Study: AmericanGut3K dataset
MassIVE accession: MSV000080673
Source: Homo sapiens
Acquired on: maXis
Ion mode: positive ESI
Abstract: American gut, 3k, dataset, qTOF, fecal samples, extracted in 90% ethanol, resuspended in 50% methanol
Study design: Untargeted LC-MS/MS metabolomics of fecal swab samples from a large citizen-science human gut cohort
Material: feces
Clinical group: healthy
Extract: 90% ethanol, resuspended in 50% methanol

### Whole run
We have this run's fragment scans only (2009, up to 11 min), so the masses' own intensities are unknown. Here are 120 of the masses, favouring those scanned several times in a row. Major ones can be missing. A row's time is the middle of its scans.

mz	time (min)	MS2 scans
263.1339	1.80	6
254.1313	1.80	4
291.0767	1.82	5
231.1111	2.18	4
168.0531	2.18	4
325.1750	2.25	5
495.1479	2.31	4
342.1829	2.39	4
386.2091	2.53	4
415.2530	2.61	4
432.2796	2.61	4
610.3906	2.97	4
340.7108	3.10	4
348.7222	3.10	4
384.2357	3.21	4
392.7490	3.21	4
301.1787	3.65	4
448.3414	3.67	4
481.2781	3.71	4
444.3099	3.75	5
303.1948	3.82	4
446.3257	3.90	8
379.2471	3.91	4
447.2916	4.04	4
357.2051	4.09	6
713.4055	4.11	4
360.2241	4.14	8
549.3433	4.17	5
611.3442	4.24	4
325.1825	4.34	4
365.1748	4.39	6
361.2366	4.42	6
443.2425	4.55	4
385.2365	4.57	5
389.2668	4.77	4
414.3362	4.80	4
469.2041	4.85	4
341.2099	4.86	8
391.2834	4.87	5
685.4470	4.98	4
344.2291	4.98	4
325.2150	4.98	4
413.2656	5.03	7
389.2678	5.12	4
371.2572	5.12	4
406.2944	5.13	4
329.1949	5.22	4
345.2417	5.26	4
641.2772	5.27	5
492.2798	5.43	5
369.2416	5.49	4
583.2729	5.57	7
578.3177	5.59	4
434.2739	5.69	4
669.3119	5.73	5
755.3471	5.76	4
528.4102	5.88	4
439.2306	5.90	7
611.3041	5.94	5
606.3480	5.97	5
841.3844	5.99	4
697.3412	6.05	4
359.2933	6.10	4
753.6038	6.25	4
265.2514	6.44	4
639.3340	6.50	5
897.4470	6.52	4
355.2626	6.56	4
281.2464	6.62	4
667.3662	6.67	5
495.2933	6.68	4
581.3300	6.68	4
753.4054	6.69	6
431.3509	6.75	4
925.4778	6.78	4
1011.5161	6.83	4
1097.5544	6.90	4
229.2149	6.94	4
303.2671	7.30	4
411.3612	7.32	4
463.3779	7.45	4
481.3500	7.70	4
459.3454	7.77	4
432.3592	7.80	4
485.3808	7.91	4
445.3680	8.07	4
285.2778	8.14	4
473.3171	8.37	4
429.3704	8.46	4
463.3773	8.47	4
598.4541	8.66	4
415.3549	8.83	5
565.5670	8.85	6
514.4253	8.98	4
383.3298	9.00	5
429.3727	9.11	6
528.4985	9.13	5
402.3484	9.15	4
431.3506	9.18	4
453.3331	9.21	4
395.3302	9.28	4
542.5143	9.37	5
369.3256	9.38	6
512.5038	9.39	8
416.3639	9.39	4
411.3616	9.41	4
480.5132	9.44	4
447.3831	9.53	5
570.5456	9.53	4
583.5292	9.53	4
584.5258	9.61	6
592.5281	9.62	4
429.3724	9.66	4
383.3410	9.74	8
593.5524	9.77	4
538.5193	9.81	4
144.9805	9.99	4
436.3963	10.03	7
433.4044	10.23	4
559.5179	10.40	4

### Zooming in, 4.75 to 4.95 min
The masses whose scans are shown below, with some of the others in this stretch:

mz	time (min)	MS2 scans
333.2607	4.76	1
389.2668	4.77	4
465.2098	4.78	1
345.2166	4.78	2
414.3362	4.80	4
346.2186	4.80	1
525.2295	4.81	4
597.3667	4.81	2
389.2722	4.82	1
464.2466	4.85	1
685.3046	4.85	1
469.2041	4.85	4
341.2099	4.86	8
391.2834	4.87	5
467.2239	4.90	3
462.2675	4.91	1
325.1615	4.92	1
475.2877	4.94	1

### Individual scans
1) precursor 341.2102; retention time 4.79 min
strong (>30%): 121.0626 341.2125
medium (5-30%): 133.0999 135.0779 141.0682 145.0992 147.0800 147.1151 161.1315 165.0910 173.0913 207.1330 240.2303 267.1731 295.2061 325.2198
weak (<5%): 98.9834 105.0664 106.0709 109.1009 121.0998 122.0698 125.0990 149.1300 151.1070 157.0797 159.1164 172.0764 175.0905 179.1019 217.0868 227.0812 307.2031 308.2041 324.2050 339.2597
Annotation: Composition C22H29O3+; not identified further.
Possible structures (probability):
  9% CC12C=CC(=O)C=C1CCC1C2CCC2(C)C1CCC21CC(=O)CO1 as [M+H]+
  9% CC1C(=O)OC2CC3C4CCC5=CC(=O)C=CC5(C)C4CCC3(C)C21 as [M+H]+ (in silico)
  7% CC(C(=O)O)=C1CCC2C3CCC4=CC(=O)C=CC4(C)C3CCC12C as [M+H]+
  5% CC12C=CC(=O)C=C1CCC1C2CCC2(C)C1CCC21CCOC1=O as [M+H]+
  4% Bendigole A, CC(C(=O)O)C1CCC2C3CCC4=CC(=O)C=CC4(C)C3CC(O)C12C as [M+H-H2O]+
  66% none of these
Peak formulas, by exact mass:
  109.1009 C8H13+
  121.0626 C8H9O+
  133.0999 C10H13+
  141.0682 C11H9+
  145.0992 C11H13+
  147.0800 C10H11O+
  147.1151 C11H15+
  149.1300 C11H17+
  161.1315 C12H17+
  267.1731 C19H23O+

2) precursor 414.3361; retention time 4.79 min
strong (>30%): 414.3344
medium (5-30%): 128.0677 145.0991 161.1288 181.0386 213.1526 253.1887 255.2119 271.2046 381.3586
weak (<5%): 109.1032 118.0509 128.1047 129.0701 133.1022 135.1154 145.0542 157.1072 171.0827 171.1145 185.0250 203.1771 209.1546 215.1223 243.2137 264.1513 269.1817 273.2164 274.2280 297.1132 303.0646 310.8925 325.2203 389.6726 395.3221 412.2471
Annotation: Ion formula probably C27H44NO2+.

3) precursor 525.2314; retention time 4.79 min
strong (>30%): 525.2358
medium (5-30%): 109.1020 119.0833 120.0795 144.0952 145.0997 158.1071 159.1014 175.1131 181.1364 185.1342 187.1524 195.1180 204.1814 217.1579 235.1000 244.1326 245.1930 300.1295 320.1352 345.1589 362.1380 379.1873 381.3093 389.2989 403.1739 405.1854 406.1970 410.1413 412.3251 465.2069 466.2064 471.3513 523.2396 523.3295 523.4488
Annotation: Precursor loses C2H4O2 to 465.2069. Fragments with one fitting formula: 145.0997 C11H13+, 120.0795 C8H10N+. No formula scored well. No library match.

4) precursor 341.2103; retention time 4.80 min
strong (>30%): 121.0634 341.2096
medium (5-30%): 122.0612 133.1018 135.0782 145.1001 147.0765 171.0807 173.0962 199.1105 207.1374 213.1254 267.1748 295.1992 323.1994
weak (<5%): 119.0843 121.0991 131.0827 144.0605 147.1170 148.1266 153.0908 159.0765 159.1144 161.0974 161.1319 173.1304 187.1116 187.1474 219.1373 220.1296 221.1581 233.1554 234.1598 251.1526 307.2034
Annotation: Ion C22H29O3+, likely [M+H]+ of C22H28O3; structure open. This scan alone may not settle the call.
Possible structures for C22H28O3 [M+H]+ (probability):
  13% CC12C=CC(=O)C=C1CCC1C2CCC2(C)C1CCC21CCOC1=O
  5% CC12C=CC(=O)C=C1CCC1C2CCC2(C)C1CCC21CC(=O)CO1
  3% C=C1CC2C3CCC4=CC(=O)C=CC4(C)C3CCC2(C)C1(O)C(C)=O
  79% none of these
Peak formulas, by exact mass:
  121.0634 C8H9O+
  135.0782 C9H11O+
  145.1001 C11H13+
  159.1144 C12H15+
  199.1105 C14H15O+
  213.1254 C15H17O+
  323.1994 C22H27O2+
  341.2096 C22H29O3+ (precursor)

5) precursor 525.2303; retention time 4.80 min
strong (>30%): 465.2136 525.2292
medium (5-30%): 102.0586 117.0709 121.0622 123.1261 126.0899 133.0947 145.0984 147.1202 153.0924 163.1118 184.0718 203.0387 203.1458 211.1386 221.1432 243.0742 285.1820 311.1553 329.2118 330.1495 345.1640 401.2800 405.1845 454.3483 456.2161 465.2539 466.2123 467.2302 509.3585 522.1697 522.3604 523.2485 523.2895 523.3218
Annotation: Ion formula probably C24H38NaO11+. This scan alone may not settle the call.

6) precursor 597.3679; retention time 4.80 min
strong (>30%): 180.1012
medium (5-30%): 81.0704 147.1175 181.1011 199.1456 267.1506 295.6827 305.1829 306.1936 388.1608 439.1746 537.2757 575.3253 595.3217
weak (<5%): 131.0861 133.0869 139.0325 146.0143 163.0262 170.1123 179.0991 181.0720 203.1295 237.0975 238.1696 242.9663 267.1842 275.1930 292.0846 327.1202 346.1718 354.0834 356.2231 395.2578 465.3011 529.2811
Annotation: Ion formula probably C33H49N4O6+. This scan alone may not settle the call.
Possible structures for C33H48N4O6 [M+H]+ (probability):
  31% Stercobilinogen, CCC1C(=O)NC(Cc2[nH]c(Cc3[nH]c(CC4NC(=O)C(C)C4CC)c(C)c3CCC(=O)O)c(CCC(=O)O)c2C)C1C
  69% none of these
Peak formulas, by exact mass:
  180.1012 C10H14NO2+
  199.1456 C15H19+
  305.1829 C17H25N2O3+
  306.1936 C20H24N3+
  346.1718 C18H24N3O4+

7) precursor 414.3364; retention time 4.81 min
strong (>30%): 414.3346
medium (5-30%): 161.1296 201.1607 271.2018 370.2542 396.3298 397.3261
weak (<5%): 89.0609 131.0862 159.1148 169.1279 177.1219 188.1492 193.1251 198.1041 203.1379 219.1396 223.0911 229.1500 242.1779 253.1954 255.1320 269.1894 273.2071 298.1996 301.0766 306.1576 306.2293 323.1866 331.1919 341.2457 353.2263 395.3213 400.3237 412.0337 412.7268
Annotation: Ion C27H44NO2+, likely [M+H]+ of C27H43NO2; structure open.

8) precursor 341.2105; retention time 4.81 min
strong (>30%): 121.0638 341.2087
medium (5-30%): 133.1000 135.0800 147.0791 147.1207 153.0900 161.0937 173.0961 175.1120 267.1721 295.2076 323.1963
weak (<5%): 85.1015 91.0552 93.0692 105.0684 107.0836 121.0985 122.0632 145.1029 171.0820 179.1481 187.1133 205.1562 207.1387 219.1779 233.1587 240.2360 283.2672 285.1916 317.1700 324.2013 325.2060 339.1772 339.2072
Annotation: Ion C22H29O3+, likely [M+H]+ of C22H28O3; structure open. Likely class: Steroids and steroid derivatives.
Possible structures for C22H28O3 [M+H]+ (probability):
  15% CC12C=CC(=O)C=C1CCC1C2CCC2(C)C1CCC21CCOC1=O
  6% CC12C=CC(=O)C=C1CCC1C2CCC2(C)C1CCC21CC(=O)CO1
  3% C=C1CC2C3CCC4=CC(=O)C=CC4(C)C3CCC2(C)C1(O)C(C)=O
  76% none of these
Peak formulas, by exact mass:
  93.0692 C7H9+
  121.0638 C8H9O+
  133.1000 C10H13+
  135.0800 C9H11O+
  147.0791 C10H11O+
  153.0900 C9H13O2+
  161.0937 C11H13O+
  267.1721 C19H23O+
  323.1963 C22H27O2+
  341.2087 C22H29O3+ (precursor)

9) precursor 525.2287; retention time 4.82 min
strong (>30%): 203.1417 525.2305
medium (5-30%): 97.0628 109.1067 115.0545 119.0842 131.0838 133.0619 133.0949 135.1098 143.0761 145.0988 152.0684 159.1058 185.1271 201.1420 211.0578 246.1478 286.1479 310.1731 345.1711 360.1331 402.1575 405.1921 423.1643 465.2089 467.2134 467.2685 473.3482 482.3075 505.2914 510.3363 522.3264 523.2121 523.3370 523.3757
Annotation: Fragments with one fitting formula: 133.0949 C5H13N2O2+, 131.0838 C10H11+, 119.0842 C9H11+. No formula scored well. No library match.

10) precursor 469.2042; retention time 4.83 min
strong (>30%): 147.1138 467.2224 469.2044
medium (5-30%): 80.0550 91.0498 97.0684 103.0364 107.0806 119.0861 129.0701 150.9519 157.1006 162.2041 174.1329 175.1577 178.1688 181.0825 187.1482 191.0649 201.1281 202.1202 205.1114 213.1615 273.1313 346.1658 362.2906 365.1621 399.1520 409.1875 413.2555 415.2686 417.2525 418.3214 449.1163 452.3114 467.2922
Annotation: Fragments with one fitting formula: 174.1329 C6H16N5O+, 157.1006 C12H13+. No formula scored well. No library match.

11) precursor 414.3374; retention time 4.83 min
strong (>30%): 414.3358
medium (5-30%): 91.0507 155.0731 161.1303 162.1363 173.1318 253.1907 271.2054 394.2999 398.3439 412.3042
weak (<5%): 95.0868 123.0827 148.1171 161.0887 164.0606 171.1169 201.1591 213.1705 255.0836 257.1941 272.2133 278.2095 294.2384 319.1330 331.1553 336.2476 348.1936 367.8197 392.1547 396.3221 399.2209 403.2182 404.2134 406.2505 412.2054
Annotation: Ion formula probably C27H44NO2+.

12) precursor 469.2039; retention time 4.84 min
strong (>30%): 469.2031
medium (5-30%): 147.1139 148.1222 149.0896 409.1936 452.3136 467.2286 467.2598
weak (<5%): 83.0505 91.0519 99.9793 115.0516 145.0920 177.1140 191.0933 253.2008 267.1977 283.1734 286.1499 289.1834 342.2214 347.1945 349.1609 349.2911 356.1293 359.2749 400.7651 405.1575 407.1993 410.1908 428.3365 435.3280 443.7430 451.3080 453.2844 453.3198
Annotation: Ion formula probably C21H34NaO10+. This scan alone may not settle the call.

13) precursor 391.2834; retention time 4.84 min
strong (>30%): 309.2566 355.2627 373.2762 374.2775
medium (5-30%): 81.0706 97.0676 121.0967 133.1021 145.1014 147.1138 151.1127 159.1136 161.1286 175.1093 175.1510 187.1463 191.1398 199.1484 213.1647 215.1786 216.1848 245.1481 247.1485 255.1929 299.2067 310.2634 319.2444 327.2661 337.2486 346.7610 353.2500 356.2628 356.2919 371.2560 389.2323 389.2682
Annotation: Composition C24H39O4+; not identified further. This scan alone may not settle the call.

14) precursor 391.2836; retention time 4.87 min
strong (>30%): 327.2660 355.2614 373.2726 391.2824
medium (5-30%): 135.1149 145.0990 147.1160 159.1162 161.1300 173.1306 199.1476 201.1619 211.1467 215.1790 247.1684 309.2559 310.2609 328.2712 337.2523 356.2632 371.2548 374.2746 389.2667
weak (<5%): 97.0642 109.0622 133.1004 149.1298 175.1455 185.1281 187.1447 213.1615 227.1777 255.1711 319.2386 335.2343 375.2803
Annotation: Composition C24H39O4+; not identified further.

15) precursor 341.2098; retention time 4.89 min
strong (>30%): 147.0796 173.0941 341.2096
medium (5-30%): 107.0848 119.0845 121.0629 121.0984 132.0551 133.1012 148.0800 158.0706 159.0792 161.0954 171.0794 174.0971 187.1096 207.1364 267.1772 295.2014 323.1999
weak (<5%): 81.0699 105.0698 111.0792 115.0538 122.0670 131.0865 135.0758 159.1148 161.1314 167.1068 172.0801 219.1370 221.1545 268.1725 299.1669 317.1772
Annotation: Composition C22H29O3+; not identified further. Likely class: Steroids and steroid derivatives.
Peak formulas, by exact mass:
  81.0699 C6H9+
  105.0698 C8H9+
  107.0848 C8H11+
  111.0792 C7H11O+
  115.0538 C9H7+
  119.0845 C9H11+
  121.0629 C8H9O+
  147.0796 C10H11O+
  159.0792 C11H11O+
  159.1148 C12H15+
  161.0954 C11H13O+
  161.1314 C12H17+
  171.0794 C12H11O+
  173.0941 C12H13O+
  187.1096 C13H15O+
  207.1364 C13H19O2+
  219.1370 C14H19O2+
  295.2014 C21H27O+
  341.2096 C22H29O3+ (precursor)

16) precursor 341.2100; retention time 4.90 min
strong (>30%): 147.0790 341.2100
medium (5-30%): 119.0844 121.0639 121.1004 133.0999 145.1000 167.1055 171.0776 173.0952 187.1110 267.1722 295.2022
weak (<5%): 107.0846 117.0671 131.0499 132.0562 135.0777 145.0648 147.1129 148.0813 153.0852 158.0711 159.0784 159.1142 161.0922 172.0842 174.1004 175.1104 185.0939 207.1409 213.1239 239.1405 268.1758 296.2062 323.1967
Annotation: Composition C22H29O3+; not identified further. Likely class: Steroids and steroid derivatives.
Peak formulas, by exact mass:
  107.0846 C8H11+
  119.0844 C9H11+
  121.0639 C8H9O+
  121.1004 C9H13+
  133.0999 C10H13+
  145.1000 C11H13+
  147.0790 C10H11O+
  159.0784 C11H11O+
  167.1055 C10H15O2+
  173.0952 C12H13O+
  175.1104 C12H15O+
  185.0939 C13H13O+
  187.1110 C13H15O+
  267.1722 C19H23O+
  295.2022 C21H27O+
  323.1967 C22H27O2+
  341.2100 C22H29O3+ (precursor)

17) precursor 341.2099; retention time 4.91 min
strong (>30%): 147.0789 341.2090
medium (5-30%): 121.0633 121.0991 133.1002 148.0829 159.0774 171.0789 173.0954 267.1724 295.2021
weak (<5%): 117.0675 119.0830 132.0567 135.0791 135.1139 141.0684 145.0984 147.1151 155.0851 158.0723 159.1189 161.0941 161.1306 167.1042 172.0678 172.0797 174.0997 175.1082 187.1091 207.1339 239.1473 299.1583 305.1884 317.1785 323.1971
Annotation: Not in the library, but it fragments like Rimexolone (CCC(=O)C1(C)C(C)CC2C3CC=C4CC(=O)C=CC4(C)C3C(O)CC21C) offset by -30.0470 = -C2H6. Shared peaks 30, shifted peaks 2. That gives C22H28O3 ([M+H]+). Treat the relationship as a lead only.
Peak formulas, by exact mass:
  121.0633 C8H9O+
  121.0991 C9H13+
  133.1002 C10H13+
  135.0791 C9H11O+
  147.0789 C10H11O+
  147.1151 C11H15+
  155.0851 C12H11+
  161.0941 C11H13O+
  161.1306 C12H17+
  171.0789 C12H11O+
  173.0954 C12H13O+
  187.1091 C13H15O+
  267.1724 C19H23O+
  341.2090 C22H29O3+ (precursor)

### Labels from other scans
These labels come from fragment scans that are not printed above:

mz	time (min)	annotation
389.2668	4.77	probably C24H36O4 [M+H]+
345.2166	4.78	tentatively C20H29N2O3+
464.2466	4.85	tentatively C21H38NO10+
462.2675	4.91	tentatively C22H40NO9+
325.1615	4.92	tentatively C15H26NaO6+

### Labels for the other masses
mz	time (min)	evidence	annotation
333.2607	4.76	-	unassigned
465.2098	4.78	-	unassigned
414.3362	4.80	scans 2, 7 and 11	probably C27H43NO2 [M+H]+
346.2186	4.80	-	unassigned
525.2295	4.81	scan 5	tentatively C24H38NaO11+
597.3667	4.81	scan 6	tentatively C33H49N4O6+
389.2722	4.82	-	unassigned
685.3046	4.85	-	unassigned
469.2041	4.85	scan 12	tentatively C21H34NaO10+
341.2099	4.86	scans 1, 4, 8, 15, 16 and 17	probably C22H28O3 [M+H]+
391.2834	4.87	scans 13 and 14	probably C24H39O4+
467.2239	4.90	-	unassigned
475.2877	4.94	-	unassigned